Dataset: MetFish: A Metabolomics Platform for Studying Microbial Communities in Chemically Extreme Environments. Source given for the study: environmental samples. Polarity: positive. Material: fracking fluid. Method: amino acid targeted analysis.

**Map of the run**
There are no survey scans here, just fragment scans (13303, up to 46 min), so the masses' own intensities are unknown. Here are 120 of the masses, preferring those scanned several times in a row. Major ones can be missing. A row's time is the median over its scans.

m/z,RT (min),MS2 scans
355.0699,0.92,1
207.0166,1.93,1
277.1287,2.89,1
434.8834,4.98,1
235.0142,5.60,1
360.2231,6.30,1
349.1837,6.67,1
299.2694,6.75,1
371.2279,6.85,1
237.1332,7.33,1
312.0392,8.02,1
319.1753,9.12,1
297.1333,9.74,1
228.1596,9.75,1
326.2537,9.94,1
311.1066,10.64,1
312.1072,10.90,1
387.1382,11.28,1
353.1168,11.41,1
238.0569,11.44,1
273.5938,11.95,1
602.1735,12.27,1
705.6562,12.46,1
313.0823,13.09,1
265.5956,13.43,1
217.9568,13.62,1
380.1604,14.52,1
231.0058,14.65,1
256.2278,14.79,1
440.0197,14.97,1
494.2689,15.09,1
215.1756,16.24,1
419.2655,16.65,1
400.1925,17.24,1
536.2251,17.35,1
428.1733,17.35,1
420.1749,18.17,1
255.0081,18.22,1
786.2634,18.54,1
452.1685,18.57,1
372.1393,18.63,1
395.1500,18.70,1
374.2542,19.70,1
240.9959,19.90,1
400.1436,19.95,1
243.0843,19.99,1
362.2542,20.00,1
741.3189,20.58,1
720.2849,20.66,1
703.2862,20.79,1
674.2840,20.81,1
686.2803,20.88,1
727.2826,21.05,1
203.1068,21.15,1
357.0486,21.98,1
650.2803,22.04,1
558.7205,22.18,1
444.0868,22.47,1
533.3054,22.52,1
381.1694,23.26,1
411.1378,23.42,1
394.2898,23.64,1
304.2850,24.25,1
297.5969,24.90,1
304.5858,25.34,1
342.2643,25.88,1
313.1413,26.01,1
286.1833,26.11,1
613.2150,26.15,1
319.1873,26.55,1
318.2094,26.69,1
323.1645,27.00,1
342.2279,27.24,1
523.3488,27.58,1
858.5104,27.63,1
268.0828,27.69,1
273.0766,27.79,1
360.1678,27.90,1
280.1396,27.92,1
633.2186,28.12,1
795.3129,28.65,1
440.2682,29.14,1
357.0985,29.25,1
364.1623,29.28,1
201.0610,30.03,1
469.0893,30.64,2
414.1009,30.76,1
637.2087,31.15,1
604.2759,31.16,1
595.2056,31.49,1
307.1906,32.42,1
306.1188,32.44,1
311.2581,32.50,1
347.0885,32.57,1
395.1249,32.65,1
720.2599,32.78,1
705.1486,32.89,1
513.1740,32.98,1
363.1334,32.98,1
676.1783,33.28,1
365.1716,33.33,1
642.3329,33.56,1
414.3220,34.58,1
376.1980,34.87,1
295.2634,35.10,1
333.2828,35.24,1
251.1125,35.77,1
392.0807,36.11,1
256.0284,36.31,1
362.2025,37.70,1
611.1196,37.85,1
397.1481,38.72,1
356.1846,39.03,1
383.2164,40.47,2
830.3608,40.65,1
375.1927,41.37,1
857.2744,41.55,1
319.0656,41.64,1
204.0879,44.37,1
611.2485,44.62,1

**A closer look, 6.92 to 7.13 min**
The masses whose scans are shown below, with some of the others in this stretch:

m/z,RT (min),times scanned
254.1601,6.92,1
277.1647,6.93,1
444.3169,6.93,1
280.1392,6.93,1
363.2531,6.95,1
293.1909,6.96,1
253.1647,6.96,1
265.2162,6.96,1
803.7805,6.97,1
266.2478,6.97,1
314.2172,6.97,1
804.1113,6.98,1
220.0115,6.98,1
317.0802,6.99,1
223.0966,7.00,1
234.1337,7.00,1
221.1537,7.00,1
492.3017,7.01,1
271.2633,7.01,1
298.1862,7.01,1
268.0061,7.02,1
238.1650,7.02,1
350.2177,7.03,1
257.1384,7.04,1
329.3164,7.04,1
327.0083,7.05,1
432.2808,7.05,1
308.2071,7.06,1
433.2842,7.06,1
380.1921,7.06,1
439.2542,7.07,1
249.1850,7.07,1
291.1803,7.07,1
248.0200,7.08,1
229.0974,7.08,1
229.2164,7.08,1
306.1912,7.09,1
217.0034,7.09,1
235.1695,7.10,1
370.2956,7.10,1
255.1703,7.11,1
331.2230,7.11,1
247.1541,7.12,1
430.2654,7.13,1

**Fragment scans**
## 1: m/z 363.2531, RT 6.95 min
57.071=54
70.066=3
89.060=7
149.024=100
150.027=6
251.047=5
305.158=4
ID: Tentatively Diheptyl phthalate, CCCCCCCOC(=O)c1ccccc1C(=O)OCCCCCCC or a related isomer (C22H34O4, [M+H]+). Likely class: Benzene and substituted derivatives.
Fragment ions: 57.071 C4H9+; 149.024 C8H5O3+

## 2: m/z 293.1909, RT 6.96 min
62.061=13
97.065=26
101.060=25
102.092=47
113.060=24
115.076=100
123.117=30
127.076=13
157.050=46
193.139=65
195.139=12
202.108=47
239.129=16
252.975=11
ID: Fragments with one fitting formula: 123.117 C9H15+, 115.076 C6H11O2+, 102.092 C5H12NO+, 101.060 C5H9O2+, 97.065 C6H9O+, 62.061 C2H8NO+.

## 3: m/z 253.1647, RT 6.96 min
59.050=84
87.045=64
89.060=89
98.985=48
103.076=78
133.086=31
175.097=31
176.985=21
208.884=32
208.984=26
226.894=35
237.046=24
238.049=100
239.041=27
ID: Likely formula C11H24O6 ([M+H]+, ion C11H25O6+).
Fragment ions: 59.050 C3H7O+; 87.045 C4H7O2+; 89.060 C4H9O2+; 103.076 C5H11O2+; 133.086 C6H13O3+; 175.097 C8H15O4+
Ranked candidates for C11H24O6 [M+H]+: 2,5,8,11,14-Pentaoxahexadecan-16-ol, COCCOCCOCCOCCOCCO (31%); COCCOCCOCOCCOCCOC (7%); something else (62%)

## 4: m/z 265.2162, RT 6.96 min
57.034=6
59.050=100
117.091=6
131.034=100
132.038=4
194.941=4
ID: Fragments with one fitting formula: 117.091 C6H13O2+, 59.050 C3H7O+, 57.034 C3H5O+.

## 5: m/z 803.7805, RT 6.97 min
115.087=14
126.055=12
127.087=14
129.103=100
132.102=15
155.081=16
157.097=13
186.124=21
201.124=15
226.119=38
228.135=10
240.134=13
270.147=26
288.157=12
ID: Fragments with one fitting formula: 129.103 C6H13N2O+, 115.087 C5H11N2O+.

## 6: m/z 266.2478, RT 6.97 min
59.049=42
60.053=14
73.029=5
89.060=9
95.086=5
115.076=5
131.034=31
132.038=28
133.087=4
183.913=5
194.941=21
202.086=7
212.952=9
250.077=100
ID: Fragments with one fitting formula: 95.086 C7H11+, 59.049 C3H7O+.

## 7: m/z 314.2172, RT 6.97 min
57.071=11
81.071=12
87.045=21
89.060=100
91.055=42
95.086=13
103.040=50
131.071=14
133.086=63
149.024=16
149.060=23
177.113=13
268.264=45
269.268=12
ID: Best ion formula, uncertain: C13H32NO7+. The call may need more than this one scan.
Fragment ions: 57.071 C4H9+; 81.071 C6H9+; 87.045 C4H7O2+; 89.060 C4H9O2+; 91.055 C7H7+; 95.086 C7H11+; 103.040 C4H7O3+; 131.071 C6H11O3+; 133.086 C6H13O3+; 149.060 C9H9O2+
Ranked candidates for C13H28O7 [M+NH4]+: hexaethylene glycol monomethyl ether, COCCOCCOCCOCCOCCOCCO (21%); OCCCOCCOCCOCCOCCOCCO (4%); something else (75%)

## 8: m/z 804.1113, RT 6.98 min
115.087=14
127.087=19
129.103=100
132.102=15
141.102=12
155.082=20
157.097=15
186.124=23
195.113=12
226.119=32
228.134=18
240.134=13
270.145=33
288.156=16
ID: Fragments with one fitting formula: 155.082 C7H11N2O2+, 129.103 C6H13N2O+, 115.087 C5H11N2O+.

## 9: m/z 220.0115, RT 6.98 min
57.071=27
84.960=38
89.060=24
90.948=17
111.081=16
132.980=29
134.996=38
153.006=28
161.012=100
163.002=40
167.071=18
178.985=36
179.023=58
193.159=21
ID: Reads as calcium adduct ion (CaC3H8N4O5+).

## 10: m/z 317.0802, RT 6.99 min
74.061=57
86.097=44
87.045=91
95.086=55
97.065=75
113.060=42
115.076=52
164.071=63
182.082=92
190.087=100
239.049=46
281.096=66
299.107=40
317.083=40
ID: Ranked ion formulas (unconfirmed): C12H17N2O6S+, score 0.26. Fragments with one fitting formula: 115.076 C6H11O2+, 113.060 C6H9O2+, 97.065 C6H9O+, 95.086 C7H11+, 87.045 C4H7O2+, 86.097 C5H12N+, 74.061 C3H8NO+. Commonly read as 86.097 (leucine or isoleucine immonium), though other structures fit.

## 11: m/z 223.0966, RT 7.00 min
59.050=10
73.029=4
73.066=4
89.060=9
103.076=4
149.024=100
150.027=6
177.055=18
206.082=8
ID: Likely Diethyl phthalate, CCOC(=O)c1ccccc1C(=O)OCC or a close isomer (C12H14O4, [M+H]+). Likely class: Benzene and substituted derivatives.
Fragment ions: 59.050 C3H7O+; 73.029 C3H5O2+; 89.060 C4H9O2+; 103.076 C5H11O2+; 149.024 C8H5O3+ (C4H10O lost); 177.055 C10H9O3+ (C2H6O lost)
Ranked candidates for C12H14O4 [M+H]+: Diethyl phthalate, CCOC(=O)c1ccccc1C(=O)OCC (45%); something else (55%)

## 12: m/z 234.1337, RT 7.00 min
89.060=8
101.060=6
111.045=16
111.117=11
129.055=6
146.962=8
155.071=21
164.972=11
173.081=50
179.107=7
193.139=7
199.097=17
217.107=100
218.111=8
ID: The ion is C10H20NO5+.
Fragment ions: 89.060 C4H9O2+; 101.060 C5H9O2+; 111.045 C6H7O2+; 111.117 C8H15+; 129.055 C6H9O3+; 155.071 C8H11O3+; 173.081 C8H13O4+ (C2H7NO lost); 199.097 C10H15O4+ (H2O + NH3 lost); 217.107 C10H17O5+ (NH3 lost)

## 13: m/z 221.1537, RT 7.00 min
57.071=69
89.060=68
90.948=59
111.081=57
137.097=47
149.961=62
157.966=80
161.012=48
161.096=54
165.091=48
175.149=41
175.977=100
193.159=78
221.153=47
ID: The ion is C14H21O2+.
Fragment ions: 57.071 C4H9+; 111.081 C7H11O+; 137.097 C9H13O+ (C5H8O lost); 161.096 C11H13O+ (C3H8O lost); 165.091 C10H13O2+ (C4H8 lost); 175.149 C13H19+ (CH2O2 lost); 193.159 C13H21O+ (CO lost); 221.153 C14H21O2+ (precursor)

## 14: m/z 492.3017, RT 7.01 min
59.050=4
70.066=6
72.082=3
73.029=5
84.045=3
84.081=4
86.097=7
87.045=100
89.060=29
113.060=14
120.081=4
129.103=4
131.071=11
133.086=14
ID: Best ion formula, uncertain: C20H46NO12+. Likely class: Organooxygen compounds.
Fragment ions: 73.029 C3H5O2+; 87.045 C4H7O2+; 89.060 C4H9O2+; 113.060 C6H9O2+; 131.071 C6H11O3+; 133.086 C6H13O3+
Ranked candidates for C20H42O12 [M+NH4]+: OCCOCCOCCOCCOCCOOCCOCCOCCOCCOCCO (34%); something else (66%)

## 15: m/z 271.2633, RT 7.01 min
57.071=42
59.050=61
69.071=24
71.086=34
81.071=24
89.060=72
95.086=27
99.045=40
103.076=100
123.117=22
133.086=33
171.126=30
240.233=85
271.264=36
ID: Likely formula C17H34O2 ([M+H]+, ion C17H35O2+). Likely class: Fatty Acyls.
Fragment ions: 57.071 C4H9+; 59.050 C3H7O+; 69.071 C5H9+; 71.086 C5H11+; 81.071 C6H9+; 95.086 C7H11+; 103.076 C5H11O2+; 123.117 C9H15+; 271.264 C17H35O2+ (precursor)
Ranked candidates for C17H34O2 [M+H]+: Isopropyl myristate, CCCCCCCCCCCCCC(=O)OC(C)C (16%); FA 17:0, CCCCCCCCCCCCCCCCC(=O)O (3%); something else (81%)

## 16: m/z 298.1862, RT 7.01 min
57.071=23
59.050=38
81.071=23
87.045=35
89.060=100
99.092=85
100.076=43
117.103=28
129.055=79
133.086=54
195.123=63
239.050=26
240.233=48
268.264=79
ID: Fragments with one fitting formula: 117.103 C5H13N2O+, 99.092 C5H11N2+, 89.060 C4H9O2+, 87.045 C4H7O2+, 81.071 C6H9+, 59.050 C3H7O+, 57.071 C4H9+. Commonly read as 89.060 (polyethylene glycol unit), though other structures fit.

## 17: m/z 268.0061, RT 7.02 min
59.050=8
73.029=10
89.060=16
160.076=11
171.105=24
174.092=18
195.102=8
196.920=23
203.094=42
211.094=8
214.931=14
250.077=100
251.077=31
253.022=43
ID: Fragments with one fitting formula: 73.029 C3H5O2+, 59.050 C3H7O+.

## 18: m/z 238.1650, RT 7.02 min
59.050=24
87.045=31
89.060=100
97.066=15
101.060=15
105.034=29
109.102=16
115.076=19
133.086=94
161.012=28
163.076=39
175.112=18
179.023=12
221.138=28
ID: Best ion formula, uncertain: C10H24NO5+.
Fragment ions: 59.050 C3H7O+; 87.045 C4H7O2+; 89.060 C4H9O2+; 97.066 C6H9O+; 101.060 C5H9O2+; 105.034 C7H5O+; 109.102 C8H13+; 115.076 C6H11O2+; 133.086 C6H13O3+
Ranked candidates for C10H20O5 [M+NH4]+: 15-Crown-5, C1COCCOCCOCCOCCO1 (19%); something else (81%)

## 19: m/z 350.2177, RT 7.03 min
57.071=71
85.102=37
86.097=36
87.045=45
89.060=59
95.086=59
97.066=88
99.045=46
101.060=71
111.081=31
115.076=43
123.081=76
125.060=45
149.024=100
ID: The ion is C16H32NO7+.
Fragment ions: 57.071 C4H9+; 85.102 C6H13+; 87.045 C4H7O2+; 89.060 C4H9O2+; 95.086 C7H11+; 97.066 C6H9O+; 99.045 C5H7O2+; 101.060 C5H9O2+; 111.081 C7H11O+; 115.076 C6H11O2+; 123.081 C8H11O+; 125.060 C7H9O2+; 149.024 C8H5O3+

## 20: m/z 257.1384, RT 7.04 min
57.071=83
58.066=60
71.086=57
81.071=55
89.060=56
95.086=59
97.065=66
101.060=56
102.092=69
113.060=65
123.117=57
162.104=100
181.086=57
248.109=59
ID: Best ion formula, uncertain: C13H21O5+.
Fragment ions: 57.071 C4H9+; 71.086 C5H11+; 81.071 C6H9+; 89.060 C4H9O2+; 95.086 C7H11+; 97.065 C6H9O+; 101.060 C5H9O2+; 113.060 C6H9O2+; 123.117 C9H15+; 162.104 C11H14O+•; 181.086 C10H13O3+ (C3H8O2 lost)

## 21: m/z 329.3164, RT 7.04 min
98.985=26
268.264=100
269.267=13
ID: Tentatively N,N-dimethyl-3-(tetradecanoylamino)propan-1-amine oxide, CCCCCCCCCCCCCC(=O)NCCC[N+](C)(C)[O-] or a related isomer (C19H40N2O2, [M+H]+). Likely class: Fatty Acyls.
Fragment ions: 268.264 C17H34NO+ (C2H7NO lost)

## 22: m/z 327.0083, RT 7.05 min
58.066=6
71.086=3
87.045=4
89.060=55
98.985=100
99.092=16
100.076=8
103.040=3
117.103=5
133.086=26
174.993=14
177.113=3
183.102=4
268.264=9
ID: Fragments with one fitting formula: 100.076 C5H10NO+, 99.092 C5H11N2+, 89.060 C4H9O2+, 58.066 C3H8N+. Commonly read as 89.060 (polyethylene glycol unit), though other structures fit.

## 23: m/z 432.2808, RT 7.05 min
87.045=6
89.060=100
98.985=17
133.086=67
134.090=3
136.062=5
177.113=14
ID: [M+NH4]+ of C18H38O10, probably Nonaethylene glycol, OCCOCCOCCOCCOCCOCCOCCOCCOCCO. Likely class: Organooxygen compounds.
Fragment ions: 87.045 C4H7O2+; 89.060 C4H9O2+ from *CCOCCO; 133.086 C6H13O3+ from *CCOCCOCCO; 177.113 C8H17O4+ from *CCOCCOCCOCCO
Ranked candidates for C18H38O10 [M+NH4]+: Nonaethylene glycol, OCCOCCOCCOCCOCCOCCOCCOCCOCCO (86%); something else (14%)

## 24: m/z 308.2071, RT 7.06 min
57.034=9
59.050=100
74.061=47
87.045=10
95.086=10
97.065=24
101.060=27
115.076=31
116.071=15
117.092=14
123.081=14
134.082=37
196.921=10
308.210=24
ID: Best ion formula, uncertain: C14H30NO6+.
Fragment ions: 57.034 C3H5O+; 59.050 C3H7O+; 74.061 C3H8NO+; 87.045 C4H7O2+; 95.086 C7H11+; 97.065 C6H9O+; 101.060 C5H9O2+; 115.076 C6H11O2+; 116.071 C5H10NO2+; 117.092 C6H13O2+; 123.081 C8H11O+; 134.082 C5H12NO3+; 308.210 C14H30NO6+ (precursor)

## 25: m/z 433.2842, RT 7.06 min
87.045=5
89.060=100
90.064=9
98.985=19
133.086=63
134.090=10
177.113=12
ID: [M+NH4]+ of C18H38O10, probably Nonaethylene glycol, OCCOCCOCCOCCOCCOCCOCCOCCOCCO. Likely class: Organooxygen compounds. The selected precursor is its M+1 isotope peak.

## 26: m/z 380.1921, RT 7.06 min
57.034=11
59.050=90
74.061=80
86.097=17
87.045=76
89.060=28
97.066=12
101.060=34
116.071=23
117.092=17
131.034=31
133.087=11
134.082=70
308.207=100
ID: Best ion formula, uncertain: C16H30NO9+.
Fragment ions: 57.034 C3H5O+; 59.050 C3H7O+; 74.061 C3H8NO+; 86.097 C5H12N+; 87.045 C4H7O2+; 89.060 C4H9O2+; 97.066 C6H9O+; 101.060 C5H9O2+; 116.071 C5H10NO2+; 117.092 C6H13O2+; 131.034 C5H7O4+; 133.087 C6H13O3+; 134.082 C5H12NO3+; 308.207 C14H30NO6+ (C2O3 lost)

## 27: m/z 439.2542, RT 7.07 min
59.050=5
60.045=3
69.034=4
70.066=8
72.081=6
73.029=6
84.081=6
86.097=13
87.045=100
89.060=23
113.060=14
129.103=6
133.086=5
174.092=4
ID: Fragments with one fitting formula: 113.060 C6H9O2+, 89.060 C4H9O2+, 87.045 C4H7O2+, 86.097 C5H12N+, 84.081 C5H10N+, 73.029 C3H5O2+, 72.081 C4H10N+, 70.066 C4H8N+. Commonly read as 89.060 (polyethylene glycol unit), though other structures fit.

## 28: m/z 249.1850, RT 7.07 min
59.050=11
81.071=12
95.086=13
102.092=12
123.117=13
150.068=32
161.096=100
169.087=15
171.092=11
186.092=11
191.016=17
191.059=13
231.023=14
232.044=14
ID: The ion is C16H25O2+.
Fragment ions: 59.050 C3H7O+; 81.071 C6H9+; 95.086 C7H11+; 123.117 C9H15+; 150.068 C9H10O2+•; 161.096 C11H13O+ (C5H12O lost)
Ranked candidates for C16H24O2 [M+H]+: 2,5-bis(2-methylbutan-2-yl)cyclohexa-2,5-diene-1,4-dione, CCC(C)(C)C1=CC(=O)C(C(C)(C)CC)=CC1=O (29%); 1-(2,2-dimethyl-3H-1-benzofuran-5-yl)-2-methylpentan-1-ol, CCCC(C)C(O)c1ccc2c(c1)CC(C)(C)O2 (4%); CC(C)C(C)C(O)c1ccc2c(c1)CC(C)(C)O2 (4%); something else (63%)

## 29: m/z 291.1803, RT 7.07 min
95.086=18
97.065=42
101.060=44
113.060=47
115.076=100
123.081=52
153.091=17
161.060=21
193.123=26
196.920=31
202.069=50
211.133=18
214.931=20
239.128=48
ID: Best ion formula, uncertain: C14H27O6+.
Fragment ions: 95.086 C7H11+; 97.065 C6H9O+; 101.060 C5H9O2+; 113.060 C6H9O2+; 115.076 C6H11O2+; 123.081 C8H11O+; 153.091 C9H13O2+; 193.123 C12H17O2+; 211.133 C12H19O3+; 239.128 C13H19O4+

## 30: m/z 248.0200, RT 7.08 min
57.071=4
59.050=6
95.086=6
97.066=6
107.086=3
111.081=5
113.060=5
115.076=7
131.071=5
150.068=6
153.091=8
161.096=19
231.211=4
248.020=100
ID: Unassigned.

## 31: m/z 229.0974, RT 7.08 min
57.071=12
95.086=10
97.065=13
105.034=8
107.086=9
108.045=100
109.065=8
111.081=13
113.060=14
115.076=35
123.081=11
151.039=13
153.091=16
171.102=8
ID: Likely formula C13H12N2O2 ([M+H]+, ion C13H13N2O2+).
Fragment ions: 97.065 C6H9O+; 105.034 C7H5O+; 108.045 C6H6NO+; 109.065 C7H9O+; 113.060 C6H9O2+

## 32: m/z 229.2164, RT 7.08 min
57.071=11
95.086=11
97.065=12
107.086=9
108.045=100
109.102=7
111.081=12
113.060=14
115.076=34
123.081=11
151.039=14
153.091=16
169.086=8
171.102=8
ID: Best ion formula, uncertain: C14H29O2+.

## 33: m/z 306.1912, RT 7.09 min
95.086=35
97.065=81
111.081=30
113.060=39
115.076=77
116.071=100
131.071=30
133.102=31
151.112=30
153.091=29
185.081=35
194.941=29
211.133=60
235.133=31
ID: Best ion formula, uncertain: C14H28NO6+.
Fragment ions: 95.086 C7H11+; 97.065 C6H9O+; 111.081 C7H11O+; 113.060 C6H9O2+; 115.076 C6H11O2+; 116.071 C5H10NO2+; 131.071 C6H11O3+; 133.102 C10H13+; 151.112 C10H15O+; 153.091 C9H13O2+; 211.133 C12H19O3+

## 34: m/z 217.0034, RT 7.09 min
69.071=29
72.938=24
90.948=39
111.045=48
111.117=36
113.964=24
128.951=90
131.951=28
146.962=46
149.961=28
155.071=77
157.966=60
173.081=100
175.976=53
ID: Reads as inorganic or metal-containing ion.

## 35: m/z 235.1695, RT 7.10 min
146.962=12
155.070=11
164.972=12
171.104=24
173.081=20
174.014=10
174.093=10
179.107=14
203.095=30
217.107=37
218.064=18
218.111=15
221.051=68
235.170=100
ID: Best ion formula, uncertain: C15H23O2+. The call may need more than this one scan. Much of the strong signal is not assigned to this ion.

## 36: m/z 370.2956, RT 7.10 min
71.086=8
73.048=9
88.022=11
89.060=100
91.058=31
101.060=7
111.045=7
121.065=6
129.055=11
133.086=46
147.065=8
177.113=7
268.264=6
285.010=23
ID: The ion is C21H40NO4+.
Fragment ions: 71.086 C5H11+; 101.060 C5H9O2+; 111.045 C6H7O2+; 121.065 C8H9O+; 129.055 C6H9O3+; 147.065 C6H11O4+; 268.264 C17H34NO+

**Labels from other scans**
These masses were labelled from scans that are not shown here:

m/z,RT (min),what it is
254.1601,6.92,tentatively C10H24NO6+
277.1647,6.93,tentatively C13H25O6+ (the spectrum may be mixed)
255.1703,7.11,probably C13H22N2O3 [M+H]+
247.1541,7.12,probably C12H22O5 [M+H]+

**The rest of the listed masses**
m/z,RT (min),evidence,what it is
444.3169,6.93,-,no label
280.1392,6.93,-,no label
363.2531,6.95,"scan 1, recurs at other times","tentatively Diheptyl phthalate or an isomer, C22H34O4 [M+H]+, usually a lab contaminant (perhaps background, or a peak's tail)"
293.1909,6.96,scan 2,no label
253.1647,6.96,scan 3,probably C11H24O6 [M+H]+
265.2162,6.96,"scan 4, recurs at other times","no label (perhaps background, or a peak's tail)"
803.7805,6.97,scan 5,no label
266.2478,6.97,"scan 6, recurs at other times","no label (perhaps background, or a peak's tail)"
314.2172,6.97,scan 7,tentatively C13H32NO7+
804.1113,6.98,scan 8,no label
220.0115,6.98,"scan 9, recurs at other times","probably a calcium adduct ion (perhaps background, or a peak's tail)"
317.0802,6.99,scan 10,no label
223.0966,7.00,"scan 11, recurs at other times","likely Diethyl phthalate or an isomer, C12H14O4 [M+H]+, usually a lab contaminant (perhaps background, or a peak's tail)"
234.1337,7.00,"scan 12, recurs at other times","C10H20NO5+ (perhaps background, or a peak's tail)"
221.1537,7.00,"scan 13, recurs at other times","C14H21O2+ (perhaps background, or a peak's tail)"
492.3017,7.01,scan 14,tentatively C20H46NO12+
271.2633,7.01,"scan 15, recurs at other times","probably C17H34O2 [M+H]+ (perhaps background, or a peak's tail)"
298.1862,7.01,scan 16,no label
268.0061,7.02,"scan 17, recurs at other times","no label (perhaps background, or a peak's tail)"
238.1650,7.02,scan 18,tentatively C10H24NO5+
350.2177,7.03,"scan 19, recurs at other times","C16H32NO7+ (perhaps background, or a peak's tail)"
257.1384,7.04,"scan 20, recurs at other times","tentatively C13H21O5+ (perhaps background, or a peak's tail)"
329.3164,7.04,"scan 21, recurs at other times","tentatively N,N-dimethyl-3-(tetradecanoylamino)propan-1-amine oxide or an isomer, C19H40N2O2 [M+H]+, usually a lab contaminant (perhaps background, or a peak's tail)"
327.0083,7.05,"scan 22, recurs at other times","no label (perhaps background, or a peak's tail)"
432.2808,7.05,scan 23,"likely Nonaethylene glycol, C18H38O10 [M+NH4]+, usually a lab contaminant"
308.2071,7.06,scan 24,tentatively C14H30NO6+
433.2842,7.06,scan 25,perhaps an isotope peak of C18H42NO10+
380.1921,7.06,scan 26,tentatively C16H30NO9+
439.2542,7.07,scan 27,no label
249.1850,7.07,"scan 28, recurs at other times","C16H25O2+ (perhaps background, or a peak's tail)"
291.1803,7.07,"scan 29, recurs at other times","tentatively C14H27O6+ (perhaps background, or a peak's tail)"
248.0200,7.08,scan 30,no label
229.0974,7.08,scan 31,probably C13H12N2O2 [M+H]+
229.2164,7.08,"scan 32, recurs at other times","tentatively C14H29O2+ (perhaps background, or a peak's tail)"
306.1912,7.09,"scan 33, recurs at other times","tentatively C14H28NO6+ (perhaps background, or a peak's tail)"
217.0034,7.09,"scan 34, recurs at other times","probably an inorganic or metal-containing ion (perhaps background, or a peak's tail)"
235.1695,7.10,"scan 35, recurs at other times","tentatively C15H23O2+ (the spectrum may be mixed) (perhaps background, or a peak's tail)"
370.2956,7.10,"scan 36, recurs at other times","C21H40NO4+ (perhaps background, or a peak's tail)"
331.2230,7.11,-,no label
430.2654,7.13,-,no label